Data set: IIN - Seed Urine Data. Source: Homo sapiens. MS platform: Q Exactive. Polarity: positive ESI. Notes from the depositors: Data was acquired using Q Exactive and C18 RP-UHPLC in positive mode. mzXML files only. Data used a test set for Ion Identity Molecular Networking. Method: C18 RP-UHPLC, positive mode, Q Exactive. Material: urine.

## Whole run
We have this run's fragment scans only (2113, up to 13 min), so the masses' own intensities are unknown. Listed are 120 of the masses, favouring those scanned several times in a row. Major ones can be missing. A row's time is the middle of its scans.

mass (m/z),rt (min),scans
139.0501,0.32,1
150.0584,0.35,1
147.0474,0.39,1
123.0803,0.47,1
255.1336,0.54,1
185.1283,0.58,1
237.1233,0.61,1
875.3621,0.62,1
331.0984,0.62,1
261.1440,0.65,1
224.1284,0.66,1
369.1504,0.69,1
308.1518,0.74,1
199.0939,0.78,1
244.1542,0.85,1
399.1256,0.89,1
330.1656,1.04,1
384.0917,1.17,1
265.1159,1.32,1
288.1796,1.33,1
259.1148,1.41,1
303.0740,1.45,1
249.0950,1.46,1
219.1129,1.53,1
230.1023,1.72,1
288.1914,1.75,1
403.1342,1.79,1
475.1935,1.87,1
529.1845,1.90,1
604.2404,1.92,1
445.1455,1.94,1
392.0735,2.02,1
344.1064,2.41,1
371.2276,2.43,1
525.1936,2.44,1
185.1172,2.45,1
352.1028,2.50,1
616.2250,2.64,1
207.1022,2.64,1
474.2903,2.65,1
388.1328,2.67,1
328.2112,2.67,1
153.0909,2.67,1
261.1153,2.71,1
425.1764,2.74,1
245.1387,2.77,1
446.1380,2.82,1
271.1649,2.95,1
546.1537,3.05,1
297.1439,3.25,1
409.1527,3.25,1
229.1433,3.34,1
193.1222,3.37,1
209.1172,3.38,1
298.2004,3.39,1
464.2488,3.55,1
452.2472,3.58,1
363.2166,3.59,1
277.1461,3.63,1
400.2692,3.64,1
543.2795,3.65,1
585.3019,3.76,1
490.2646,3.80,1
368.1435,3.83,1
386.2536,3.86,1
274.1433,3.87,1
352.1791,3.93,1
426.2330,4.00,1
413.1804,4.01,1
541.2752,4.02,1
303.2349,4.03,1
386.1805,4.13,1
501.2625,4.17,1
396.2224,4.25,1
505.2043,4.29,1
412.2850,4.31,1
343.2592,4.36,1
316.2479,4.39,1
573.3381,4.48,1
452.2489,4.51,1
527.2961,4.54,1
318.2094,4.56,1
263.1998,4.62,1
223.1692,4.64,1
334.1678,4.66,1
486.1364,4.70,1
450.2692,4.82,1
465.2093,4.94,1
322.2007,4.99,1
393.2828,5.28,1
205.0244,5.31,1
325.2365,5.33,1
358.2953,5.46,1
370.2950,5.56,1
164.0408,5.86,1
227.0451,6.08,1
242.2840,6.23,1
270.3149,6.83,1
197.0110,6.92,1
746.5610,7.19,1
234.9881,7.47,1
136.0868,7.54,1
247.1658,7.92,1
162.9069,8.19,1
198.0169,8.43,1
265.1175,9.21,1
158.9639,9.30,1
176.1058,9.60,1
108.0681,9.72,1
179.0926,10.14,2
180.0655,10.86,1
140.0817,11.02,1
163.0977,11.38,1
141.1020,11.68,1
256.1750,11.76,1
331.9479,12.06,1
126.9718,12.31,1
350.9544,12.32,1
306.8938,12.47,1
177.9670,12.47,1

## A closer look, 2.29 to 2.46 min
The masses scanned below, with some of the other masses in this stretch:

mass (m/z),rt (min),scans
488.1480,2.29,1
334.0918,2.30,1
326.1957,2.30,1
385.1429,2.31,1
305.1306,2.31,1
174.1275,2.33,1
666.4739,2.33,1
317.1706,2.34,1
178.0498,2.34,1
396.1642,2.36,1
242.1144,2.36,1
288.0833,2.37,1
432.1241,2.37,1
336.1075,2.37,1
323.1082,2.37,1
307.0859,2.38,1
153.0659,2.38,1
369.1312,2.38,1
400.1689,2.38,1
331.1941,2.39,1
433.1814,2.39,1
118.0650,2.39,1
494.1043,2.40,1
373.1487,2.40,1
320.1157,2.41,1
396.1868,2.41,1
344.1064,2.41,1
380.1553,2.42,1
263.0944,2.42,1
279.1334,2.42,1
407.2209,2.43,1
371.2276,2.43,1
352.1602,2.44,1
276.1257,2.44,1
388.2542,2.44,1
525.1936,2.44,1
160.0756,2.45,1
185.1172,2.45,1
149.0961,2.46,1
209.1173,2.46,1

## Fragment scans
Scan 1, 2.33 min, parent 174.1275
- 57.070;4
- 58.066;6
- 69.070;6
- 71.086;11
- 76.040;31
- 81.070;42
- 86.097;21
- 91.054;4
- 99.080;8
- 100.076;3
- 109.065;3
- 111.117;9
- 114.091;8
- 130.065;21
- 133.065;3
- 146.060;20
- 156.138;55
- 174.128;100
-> Ion formula C12H16N+; adduct and structure open.

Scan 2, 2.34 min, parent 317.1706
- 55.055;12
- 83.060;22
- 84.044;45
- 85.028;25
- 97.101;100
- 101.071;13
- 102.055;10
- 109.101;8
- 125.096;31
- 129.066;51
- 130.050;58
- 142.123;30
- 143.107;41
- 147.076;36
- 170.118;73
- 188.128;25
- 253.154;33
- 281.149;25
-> C14H25N2O6+; most likely C14H24N2O6 as [M+H]+. No structure assigned. Confidence 0.99.
Assigned peaks:
  55.055 C4H7+
  83.060 C4H7N2+
  84.044 C4H6NO+
  85.028 C4H5O2+
  97.101 C7H13+
  101.071 C4H9N2O+
  102.055 C4H8NO2+
  109.101 C8H13+
  125.096 C8H13O+ loss of C6H12N2O5
  129.066 C5H9N2O2+ loss of C9H16O4
  130.050 C5H8NO3+ loss of C9H17NO3
  142.123 C8H16NO+ loss of C6H9NO5
  143.107 C8H15O2+ loss of C6H10N2O4
  147.076 C5H11N2O3+ loss of C9H14O3
  170.118 C9H16NO2+ loss of C5H9NO4
  188.128 C9H18NO3+ loss of C5H7NO3
  253.154 C13H21N2O3+ loss of CH2O2 + H2O
  281.149 C14H21N2O4+ loss of 2 H2O

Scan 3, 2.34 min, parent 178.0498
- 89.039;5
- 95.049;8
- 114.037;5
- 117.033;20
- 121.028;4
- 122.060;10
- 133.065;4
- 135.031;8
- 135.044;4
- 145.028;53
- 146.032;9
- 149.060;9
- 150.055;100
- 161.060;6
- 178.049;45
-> C9H8NO3+; most likely C9H7NO3 as [M+H]+. No structure assigned. Confidence 0.78.
Chance of each structure for C9H7NO3 [M+H]+:
  5-Methoxyisatin, COc1ccc2c(c1)C(=O)C(=O)N2 18%
  none of these 82%
Assigned peaks:
  89.039 C7H5+ loss of C2H3NO3
  95.049 C6H7O+ loss of C3HNO2
  117.033 C8H5O+ loss of CH3NO2
  121.028 C7H5O2+ loss of C2H3NO
  122.060 C7H8NO+ loss of C2O2
  135.044 C8H7O2+ loss of HNCO
  150.055 C8H8NO2+ loss of CO
  178.049 C9H8NO3+ (precursor)

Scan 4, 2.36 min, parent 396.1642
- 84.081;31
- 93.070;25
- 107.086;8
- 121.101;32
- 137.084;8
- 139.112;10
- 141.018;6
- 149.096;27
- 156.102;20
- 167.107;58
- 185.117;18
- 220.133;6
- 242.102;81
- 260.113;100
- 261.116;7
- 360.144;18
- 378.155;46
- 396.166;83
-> Best ion formula, uncertain: C19H26NO8+. Confidence 0.59.
Assigned peaks:
  84.081 C5H10N+
  93.070 C7H9+
  107.086 C8H11+
  121.101 C9H13+
  139.112 C9H15O+
  141.018 C6H5O4+
  149.096 C10H13O+
  156.102 C8H14NO2+
  167.107 C10H15O2+
  185.117 C10H17O3+
  220.133 C13H18NO2+ loss of C6H8O6
  242.102 C11H16NO5+ loss of C8H10O3
  260.113 C11H18NO6+ loss of C8H8O2
  360.144 C19H22NO6+ loss of 2 H2O
  378.155 C19H24NO7+ loss of H2O
  396.166 C19H26NO8+ (precursor)

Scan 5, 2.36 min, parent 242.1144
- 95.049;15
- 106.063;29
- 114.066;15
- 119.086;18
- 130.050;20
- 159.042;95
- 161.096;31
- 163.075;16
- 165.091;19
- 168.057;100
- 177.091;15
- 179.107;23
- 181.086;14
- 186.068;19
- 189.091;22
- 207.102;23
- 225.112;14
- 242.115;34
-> Ranked ion formulas (unconfirmed): C8H21NO5P+ 0.13. Fragments with one fitting formula: 130.050 C5H8NO3+, 119.086 C9H11+, 114.066 C4H8N3O+, 95.049 C6H7O+.

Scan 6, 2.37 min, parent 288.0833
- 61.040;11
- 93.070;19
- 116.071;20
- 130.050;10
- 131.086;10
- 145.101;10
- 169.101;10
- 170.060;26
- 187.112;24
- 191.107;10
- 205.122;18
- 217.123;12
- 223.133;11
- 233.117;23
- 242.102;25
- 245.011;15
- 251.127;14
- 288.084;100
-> Likely N-Phenylacetylglutamic acid, O=C(O)CCC(NC(=O)Cc1ccccc1)C(=O)O (C13H15NO5, [M+Na]+). A better scan would help confirm this. Confidence 0.74.
Chance of each structure for C13H15NO5 [M+Na]+:
  N-Phenylacetylglutamic acid, O=C(O)CCC(NC(=O)Cc1ccccc1)C(=O)O 74%
  none of these 26%
Assigned peaks:
  93.070 C7H9+ from *Cc1ccccc1
  116.071 C5H10NO2+ loss of C8H5NaO3
  130.050 C5H8NO3+ loss of C8H7NaO2
  131.086 C10H11+ loss of C3H4NNaO5
  145.101 C11H13+ loss of C2H2NNaO5
  170.060 C11H8NO+
  191.107 C12H15O2+ loss of CNNaO3
  288.084 C13H15NNaO5+ (precursor)

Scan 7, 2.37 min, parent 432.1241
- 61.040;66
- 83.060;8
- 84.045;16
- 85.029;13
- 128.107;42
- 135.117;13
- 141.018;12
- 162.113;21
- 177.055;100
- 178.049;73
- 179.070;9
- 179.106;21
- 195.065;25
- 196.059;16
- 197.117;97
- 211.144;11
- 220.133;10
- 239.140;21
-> Fragments with one fitting formula: 162.113 C7H16NO3+, 135.117 C10H15+, 128.107 C7H14NO+, 85.029 C4H5O2+, 84.045 C4H6NO+, 83.060 C4H7N2+.

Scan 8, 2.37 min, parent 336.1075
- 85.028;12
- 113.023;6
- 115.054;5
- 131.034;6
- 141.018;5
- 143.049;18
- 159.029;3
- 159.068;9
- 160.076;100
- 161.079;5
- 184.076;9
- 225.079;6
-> C16H18NO7+; most likely C16H17NO7 as [M+H]+. No structure assigned. Confidence 1.00.
Chance of each structure for C16H17NO7 [M+H]+:
  Nc1c(OC2OC(C(=O)O)C(O)C(O)C2O)ccc2ccccc12 10%
  none of these 90%
Assigned peaks:
  85.028 C4H5O2+
  113.023 C5H5O3+
  115.054 C9H7+
  131.034 C5H7O4+
  141.018 C6H5O4+ loss of C10H13NO3
  143.049 C10H7O+ loss of C6H11NO6
  160.076 C10H10NO+ loss of C6H8O6
  184.076 C12H10NO+ loss of C4H8O6

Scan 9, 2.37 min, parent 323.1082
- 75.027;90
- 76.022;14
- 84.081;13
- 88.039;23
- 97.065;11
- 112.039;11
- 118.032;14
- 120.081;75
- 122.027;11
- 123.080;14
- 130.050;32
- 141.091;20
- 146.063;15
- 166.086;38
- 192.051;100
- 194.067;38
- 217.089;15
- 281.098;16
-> C12H23N2O4S2+; most likely C12H22N2O4S2 as [M+H]+. No structure assigned. Confidence 0.87. Class: Carboxylic acids and derivatives. A better scan would help confirm this.
Chance of each structure for C12H22N2O4S2 [M+H]+:
  CSCCNC(=O)CC(C)SCC(NC(C)=O)C(=O)O (in silico) 11%
  none of these 89%
Assigned peaks:
  75.027 C3H7S+
  76.022 C2H6NS+
  84.081 C5H10N+
  88.039 C3H6NO2+
  97.065 C6H9O+
  112.039 C5H6NO2+
  118.032 C4H8NOS+
  120.081 C8H10N+
  122.027 C3H8NO2S+
  123.080 C8H11O+
  130.050 C5H8NO3+ loss of C7H15NOS2
  141.091 C8H13O2+ loss of C4H10N2O2S2
  146.063 C6H12NOS+ loss of C6H11NO3S
  166.086 C9H12NO2+
  192.051 C7H14NOS2+ loss of C5H9NO3
  194.067 C7H16NOS2+ loss of C5H7NO3
  217.089 C10H17O3S+ loss of C2H6N2OS
  281.098 C10H21N2O3S2+ loss of C2H2O

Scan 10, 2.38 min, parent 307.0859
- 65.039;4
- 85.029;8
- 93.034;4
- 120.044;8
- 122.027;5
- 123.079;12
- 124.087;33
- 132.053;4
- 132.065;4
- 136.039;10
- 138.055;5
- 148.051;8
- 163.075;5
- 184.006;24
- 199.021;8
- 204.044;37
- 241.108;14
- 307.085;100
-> [M+H]+ of C13H14N4O3S; best candidate, uncertain: Cc1cc(C)nc(NS(=O)(=O)c2ccc(NC=O)cc2)n1. Confidence 0.69.
Chance of each structure for C13H14N4O3S [M+H]+:
  Cc1cc(C)nc(NS(=O)(=O)c2ccc(NC=O)cc2)n1 69%
  none of these 31%
Assigned peaks:
  65.039 C5H5+
  85.029 C4H5O2+
  93.034 C6H5O+
  120.044 C7H6NO+ loss of C6H9N3O2S
  122.027 C3H8NO2S+ loss of C10H7N3O
  123.079 C6H9N3+•
  124.087 C6H10N3+ loss of C7H5NO3S
  132.065 C5H10NO3+ loss of C8H5N3S
  136.039 C7H6NO2+ loss of C6H9N3OS
  138.055 C7H8NO2+ loss of C6H7N3OS
  148.051 C7H6N3O+ loss of C6H9NO2S
  163.075 C10H11O2+ loss of C3H4N4OS
  184.006 C7H6NO3S+ loss of C6H9N3
  204.044 C6H10N3O3S+ loss of C7H5N
  241.108 C13H13N4O+ loss of H2O2S
  307.085 C13H15N4O3S+ (precursor)

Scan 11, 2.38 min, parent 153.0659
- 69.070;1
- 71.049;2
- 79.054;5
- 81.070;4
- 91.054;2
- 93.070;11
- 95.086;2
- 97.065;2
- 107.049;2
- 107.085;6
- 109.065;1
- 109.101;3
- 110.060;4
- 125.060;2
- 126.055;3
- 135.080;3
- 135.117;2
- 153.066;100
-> Ion formula C7H9N2O2+; adduct and structure open.

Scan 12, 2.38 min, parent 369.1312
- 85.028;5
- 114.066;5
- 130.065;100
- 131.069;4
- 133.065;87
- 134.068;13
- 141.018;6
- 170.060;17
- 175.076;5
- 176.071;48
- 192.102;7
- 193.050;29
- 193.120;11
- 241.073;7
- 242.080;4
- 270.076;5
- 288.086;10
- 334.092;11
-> Fragments with one fitting formula: 130.065 C9H8N+, 85.028 C4H5O2+.

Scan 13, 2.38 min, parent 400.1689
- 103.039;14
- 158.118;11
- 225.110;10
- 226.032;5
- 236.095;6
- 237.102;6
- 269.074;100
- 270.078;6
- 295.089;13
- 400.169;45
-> [M+H]+ of C21H25N3O3S; best candidate, uncertain: 7-Hydroxy Quetiapine, OCCOCCN1CCN(C2=Nc3ccc(O)cc3Sc3ccccc32)CC1. Confidence 0.66.
Chance of each structure for C21H25N3O3S [M+H]+:
  7-Hydroxy Quetiapine, OCCOCCN1CCN(C2=Nc3ccc(O)cc3Sc3ccccc32)CC1 66%
  Quetiapine Sulfoxide, [O-][S+]1c2ccccc2N=C(N2CCN(CCOCCO)CC2)c2ccccc21 6%
  OCCOCCN1CCN(C2=Nc3cc(O)ccc3Sc3ccccc32)CC1 4%
  none of these 24%
Assigned peaks:
  103.039 C4H7O3+
  158.118 C8H16NO2+
  225.110 C10H15N3O3+•
  226.032 C13H8NOS+ loss of C8H18N2O2
  237.102 C15H13N2O+ loss of C6H13NO2S
  269.074 C15H13N2OS+ loss of C6H13NO2
  295.089 C17H15N2OS+ loss of C4H11NO2
  400.169 C21H26N3O3S+ (precursor)

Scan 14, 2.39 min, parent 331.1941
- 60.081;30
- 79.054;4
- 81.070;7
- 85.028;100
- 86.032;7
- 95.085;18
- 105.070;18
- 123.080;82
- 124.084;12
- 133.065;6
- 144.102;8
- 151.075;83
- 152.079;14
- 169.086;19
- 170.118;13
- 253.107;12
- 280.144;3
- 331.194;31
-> A weak lead: CAR 9:2;O2, C16H27NO6, [M+H]+. What was isolated is the M+1 isotope of that ion. Confidence 0.67.

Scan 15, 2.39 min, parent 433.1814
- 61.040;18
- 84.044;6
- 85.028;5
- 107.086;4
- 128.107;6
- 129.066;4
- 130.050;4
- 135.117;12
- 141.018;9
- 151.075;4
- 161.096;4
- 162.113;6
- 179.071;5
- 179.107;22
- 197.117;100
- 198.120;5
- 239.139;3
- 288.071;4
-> C18H29N2O10+; most likely C18H28N2O10 as [M+H]+. No structure assigned. A better scan would help confirm this. Confidence 0.77.
Assigned peaks:
  84.044 C4H6NO+
  85.028 C4H5O2+
  128.107 C7H14NO+
  130.050 C5H8NO3+
  135.117 C10H15+
  141.018 C6H5O4+
  162.113 C7H16NO3+
  179.071 C10H11O3+
  179.107 C11H15O2+
  197.117 C11H17O3+

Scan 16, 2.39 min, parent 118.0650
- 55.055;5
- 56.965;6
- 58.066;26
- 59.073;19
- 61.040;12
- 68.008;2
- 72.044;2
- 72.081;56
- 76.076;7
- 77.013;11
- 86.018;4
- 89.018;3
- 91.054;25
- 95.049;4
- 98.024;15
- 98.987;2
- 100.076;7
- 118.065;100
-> Best ion formula, uncertain: C8H8N+.

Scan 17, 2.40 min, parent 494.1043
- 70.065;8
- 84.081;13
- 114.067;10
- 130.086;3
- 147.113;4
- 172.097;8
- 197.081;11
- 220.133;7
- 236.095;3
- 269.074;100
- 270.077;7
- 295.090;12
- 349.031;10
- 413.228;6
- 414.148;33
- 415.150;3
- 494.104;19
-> C21H24N3O7S2+; most likely C21H23N3O7S2 as [M+H]+. No structure assigned. Confidence 0.78.
Assigned peaks:
  70.065 C4H8N+
  84.081 C5H10N+
  114.067 C4H8N3O+
  147.113 C6H15N2O2+
  172.097 C8H14NO3+
  197.081 C10H13O4+
  220.133 C13H18NO2+
  269.074 C15H13N2OS+
  295.090 C17H15N2OS+ loss of C4H9NO6S
  349.031 C15H13N2O4S2+ loss of C6H11NO3
  414.148 C21H24N3O4S+ loss of SO3
  494.104 C21H24N3O7S2+ (precursor)

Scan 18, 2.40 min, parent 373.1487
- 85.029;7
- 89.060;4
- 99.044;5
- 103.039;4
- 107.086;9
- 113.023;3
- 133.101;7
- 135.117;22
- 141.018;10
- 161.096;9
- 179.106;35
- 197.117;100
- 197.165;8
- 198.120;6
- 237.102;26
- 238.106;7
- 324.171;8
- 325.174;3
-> C17H25O9+; most likely C17H24O9 as [M+H]+. No structure assigned. Confidence 0.97.
Chance of each structure for C17H24O9 [M+H]+:
  CC1(C)CC(OC2OC(C(=O)O)C(O)C(O)C2O)CC2(C)OC(=O)C=C12 (in silico) 18%
  none of these 82%
Assigned peaks:
  85.029 C4H5O2+
  99.044 C5H7O2+
  103.039 C4H7O3+
  107.086 C8H11+
  133.101 C10H13+
  135.117 C10H15+
  141.018 C6H5O4+
  161.096 C11H13O+
  179.106 C11H15O2+ loss of C6H10O7
  197.117 C11H17O3+ loss of C6H8O6

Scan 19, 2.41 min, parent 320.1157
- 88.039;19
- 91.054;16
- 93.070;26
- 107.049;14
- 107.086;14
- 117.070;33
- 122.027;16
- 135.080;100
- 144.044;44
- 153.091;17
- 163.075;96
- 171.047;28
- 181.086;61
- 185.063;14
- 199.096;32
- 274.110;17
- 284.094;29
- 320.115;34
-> C13H22NO6S+; most likely C13H21NO6S as [M+H]+. No structure assigned. Confidence 0.95.
Assigned peaks:
  88.039 C3H6NO2+
  91.054 C7H7+
  93.070 C7H9+
  107.049 C7H7O+
  107.086 C8H11+
  117.070 C9H9+
  122.027 C3H8NO2S+ loss of C10H14O4
  135.080 C9H11O+ loss of C4H11NO5S
  144.044 C9H6NO+
  153.091 C9H13O2+ loss of C4H9NO4S
  163.075 C10H11O2+
  171.047 C8H11O2S+ loss of C5H11NO4
  181.086 C10H13O3+ loss of C3H9NO3S
  185.063 C9H13O2S+ loss of C4H9NO4
  199.096 C10H15O4+ loss of C3H7NO2S
  274.110 C12H20NO4S+ loss of CH2O2
  284.094 C13H18NO4S+ loss of 2 H2O
  320.115 C13H22NO6S+ (precursor)

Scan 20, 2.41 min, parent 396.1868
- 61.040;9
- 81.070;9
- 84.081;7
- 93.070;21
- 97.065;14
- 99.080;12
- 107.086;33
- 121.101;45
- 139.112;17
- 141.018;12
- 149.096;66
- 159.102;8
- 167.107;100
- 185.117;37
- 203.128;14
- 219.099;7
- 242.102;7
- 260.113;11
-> C16H30NO10+; most likely C16H26O10 as [M+NH4]+. No structure assigned. Confidence 0.98.
Assigned peaks:
  81.070 C6H9+
  93.070 C7H9+
  97.065 C6H9O+
  99.080 C6H11O+
  107.086 C8H11+
  121.101 C9H13+
  139.112 C9H15O+
  141.018 C6H5O4+
  149.096 C10H13O+
  159.102 C8H15O3+
  167.107 C10H15O2+
  185.117 C10H17O3+
  203.128 C10H19O4+ loss of C6H11NO6
  260.113 C11H18NO6+ loss of C5H12O4

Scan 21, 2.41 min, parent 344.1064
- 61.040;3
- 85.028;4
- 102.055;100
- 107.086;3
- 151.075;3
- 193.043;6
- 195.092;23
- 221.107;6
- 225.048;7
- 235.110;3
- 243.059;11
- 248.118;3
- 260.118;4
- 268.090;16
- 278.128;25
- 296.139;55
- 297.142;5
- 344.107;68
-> Likely calcium adduct ion: CaC15H25O4Cl+. Confidence 0.51.

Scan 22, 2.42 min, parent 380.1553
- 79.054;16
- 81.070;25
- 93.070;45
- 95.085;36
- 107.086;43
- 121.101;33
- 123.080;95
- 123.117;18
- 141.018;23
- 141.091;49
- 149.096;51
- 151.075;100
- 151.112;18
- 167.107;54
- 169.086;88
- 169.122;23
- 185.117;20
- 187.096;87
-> C15H26NO10+; most likely C15H22O10 as [M+NH4]+. No structure assigned. Confidence 0.88.
Assigned peaks:
  79.054 C6H7+
  81.070 C6H9+
  93.070 C7H9+
  95.085 C7H11+
  107.086 C8H11+
  121.101 C9H13+
  123.080 C8H11O+
  123.117 C9H15+
  141.018 C6H5O4+
  141.091 C8H13O2+
  149.096 C10H13O+
  151.075 C9H11O2+
  151.112 C10H15O+
  167.107 C10H15O2+
  169.086 C9H13O3+
  169.122 C10H17O2+
  185.117 C10H17O3+ loss of C5H9NO7
  187.096 C9H15O4+ loss of C6H11NO6

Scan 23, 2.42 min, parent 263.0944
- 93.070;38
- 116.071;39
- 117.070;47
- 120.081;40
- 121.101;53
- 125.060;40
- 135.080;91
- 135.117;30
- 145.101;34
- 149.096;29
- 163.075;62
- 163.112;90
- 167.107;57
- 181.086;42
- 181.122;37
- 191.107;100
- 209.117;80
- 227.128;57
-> Fragments with one fitting formula: 149.096 C10H13O+, 145.101 C11H13+, 135.117 C10H15+, 135.080 C9H11O+, 125.060 C7H9O2+, 121.101 C9H13+, 120.081 C8H10N+, 117.070 C9H9+, 93.070 C7H9+.

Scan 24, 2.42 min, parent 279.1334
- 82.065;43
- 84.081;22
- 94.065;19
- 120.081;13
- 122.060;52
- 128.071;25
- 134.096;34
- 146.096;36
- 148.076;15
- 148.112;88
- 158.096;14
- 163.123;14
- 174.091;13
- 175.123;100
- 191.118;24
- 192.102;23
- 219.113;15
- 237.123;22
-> Best ion formula, uncertain: C14H19N2O4+. Confidence 0.52.
Assigned peaks:
  82.065 C5H8N+ loss of C9H11NO4
  84.081 C5H10N+ loss of C9H9NO4
  94.065 C6H8N+ loss of C8H11NO4
  120.081 C8H10N+ loss of C6H9NO4
  122.060 C7H8NO+ loss of C7H11NO3
  128.071 C6H10NO2+ loss of C8H9NO2
  134.096 C9H12N+ loss of C5H7NO4
  146.096 C10H12N+ loss of C4H7NO4
  148.076 C9H10NO+ loss of C5H9NO3
  148.112 C10H14N+ loss of C4H5NO4
  158.096 C11H12N+ loss of C3H7NO4
  163.123 C10H15N2+ loss of C4H4O4
  174.091 C11H12NO+ loss of C3H7NO3
  175.123 C11H15N2+ loss of C3H4O4
  191.118 C11H15N2O+ loss of C3H4O3
  192.102 C11H14NO2+ loss of C3H5NO2
  219.113 C12H15N2O2+ loss of C2H4O2
  237.123 C12H17N2O3+ loss of C2H2O

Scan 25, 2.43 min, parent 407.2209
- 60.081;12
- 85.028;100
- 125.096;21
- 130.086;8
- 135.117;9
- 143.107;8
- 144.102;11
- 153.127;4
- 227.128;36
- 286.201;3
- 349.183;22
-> C18H35N2O6S+; most likely C18H34N2O6S as [M+H]+. No structure assigned. Confidence 0.90.
Chance of each structure for C18H34N2O6S [M+H]+:
  CCCCCC(CC(=O)OC(CC(=O)[O-])C[N+](C)(C)C)SCC(N)C(=O)O (in silico) 19%
  none of these 81%
Assigned peaks:
  60.081 C3H10N+
  85.028 C4H5O2+
  125.096 C8H13O+
  130.086 C6H12NO2+
  135.117 C10H15+
  143.107 C8H15O2+
  144.102 C7H14NO2+
  227.128 C12H19O4+ loss of C6H16N2O2S

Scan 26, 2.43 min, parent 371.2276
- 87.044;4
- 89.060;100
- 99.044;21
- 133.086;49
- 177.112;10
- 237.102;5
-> Likely Octaethylene glycol, OCCOCCOCCOCCOCCOCCOCCOCCO (C16H34O9, [M+H]+). Confidence 0.90.
Chance of each structure for C16H34O9 [M+H]+:
  Octaethylene glycol, OCCOCCOCCOCCOCCOCCOCCOCCO 90%
  none of these 10%
Assigned peaks:
  87.044 C4H7O2+
  89.060 C4H9O2+ from *CCOCCO
  99.044 C5H7O2+
  133.086 C6H13O3+ from *CCOCCOCCO
  177.112 C8H17O4+ from *CCOCCOCCOCCO

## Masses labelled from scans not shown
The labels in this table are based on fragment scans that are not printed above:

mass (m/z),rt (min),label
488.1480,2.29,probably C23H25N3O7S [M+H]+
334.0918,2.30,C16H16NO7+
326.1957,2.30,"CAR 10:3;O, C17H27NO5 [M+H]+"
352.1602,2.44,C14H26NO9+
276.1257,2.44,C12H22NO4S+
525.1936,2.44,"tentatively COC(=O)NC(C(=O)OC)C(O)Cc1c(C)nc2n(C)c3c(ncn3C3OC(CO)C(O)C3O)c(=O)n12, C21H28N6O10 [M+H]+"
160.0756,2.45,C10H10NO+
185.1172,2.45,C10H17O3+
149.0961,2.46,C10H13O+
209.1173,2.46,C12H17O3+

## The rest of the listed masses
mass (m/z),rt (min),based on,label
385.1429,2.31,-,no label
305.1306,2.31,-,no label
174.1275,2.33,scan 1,probably C12H16N+
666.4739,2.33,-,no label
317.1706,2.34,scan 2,probably C14H24N2O6 [M+H]+
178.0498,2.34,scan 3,probably C9H7NO3 [M+H]+
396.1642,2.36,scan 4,tentatively C19H26NO8+
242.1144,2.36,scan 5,no label
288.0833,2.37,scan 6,"likely N-Phenylacetylglutamic acid, C13H15NO5 [M+Na]+"
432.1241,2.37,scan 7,no label
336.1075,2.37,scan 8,probably C16H17NO7 [M+H]+
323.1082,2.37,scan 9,probably C12H22N2O4S2 [M+H]+
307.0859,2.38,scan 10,"tentatively Cc1cc(C)nc(NS(=O)(=O)c2ccc(NC=O)cc2)n1, C13H14N4O3S [M+H]+"
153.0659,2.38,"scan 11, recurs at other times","probably C7H9N2O2+ (perhaps background, or a peak's tail)"
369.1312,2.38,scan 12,no label
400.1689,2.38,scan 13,"tentatively 7-Hydroxy Quetiapine, C21H25N3O3S [M+H]+"
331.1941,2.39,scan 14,perhaps an isotope peak of C16H28NO6+
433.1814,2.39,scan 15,probably C18H28N2O10 [M+H]+
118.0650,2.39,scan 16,tentatively C8H8N+
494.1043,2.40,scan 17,probably C21H23N3O7S2 [M+H]+
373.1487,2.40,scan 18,probably C17H24O9 [M+H]+
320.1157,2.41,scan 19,probably C13H21NO6S [M+H]+
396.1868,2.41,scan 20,probably C16H26O10 [M+NH4]+
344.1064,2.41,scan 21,probably a calcium adduct ion
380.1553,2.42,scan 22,probably C15H22O10 [M+NH4]+
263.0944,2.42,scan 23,no label
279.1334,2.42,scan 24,tentatively C14H19N2O4+
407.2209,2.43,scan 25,probably C18H34N2O6S [M+H]+
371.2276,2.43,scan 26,"likely Octaethylene glycol, C16H34O9 [M+H]+, usually a lab contaminant"
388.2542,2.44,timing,"probably [M+NH4]+ of the molecule that gives 371.2276 (likely Octaethylene glycol), usually a lab contaminant"

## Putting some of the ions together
- At 2.43 min, 2 masses probably come from one molecule, likely Octaethylene glycol (C16H34O9), usually a lab contaminant: 371.2276 [M+H]+ and 388.2542 [M+NH4]+.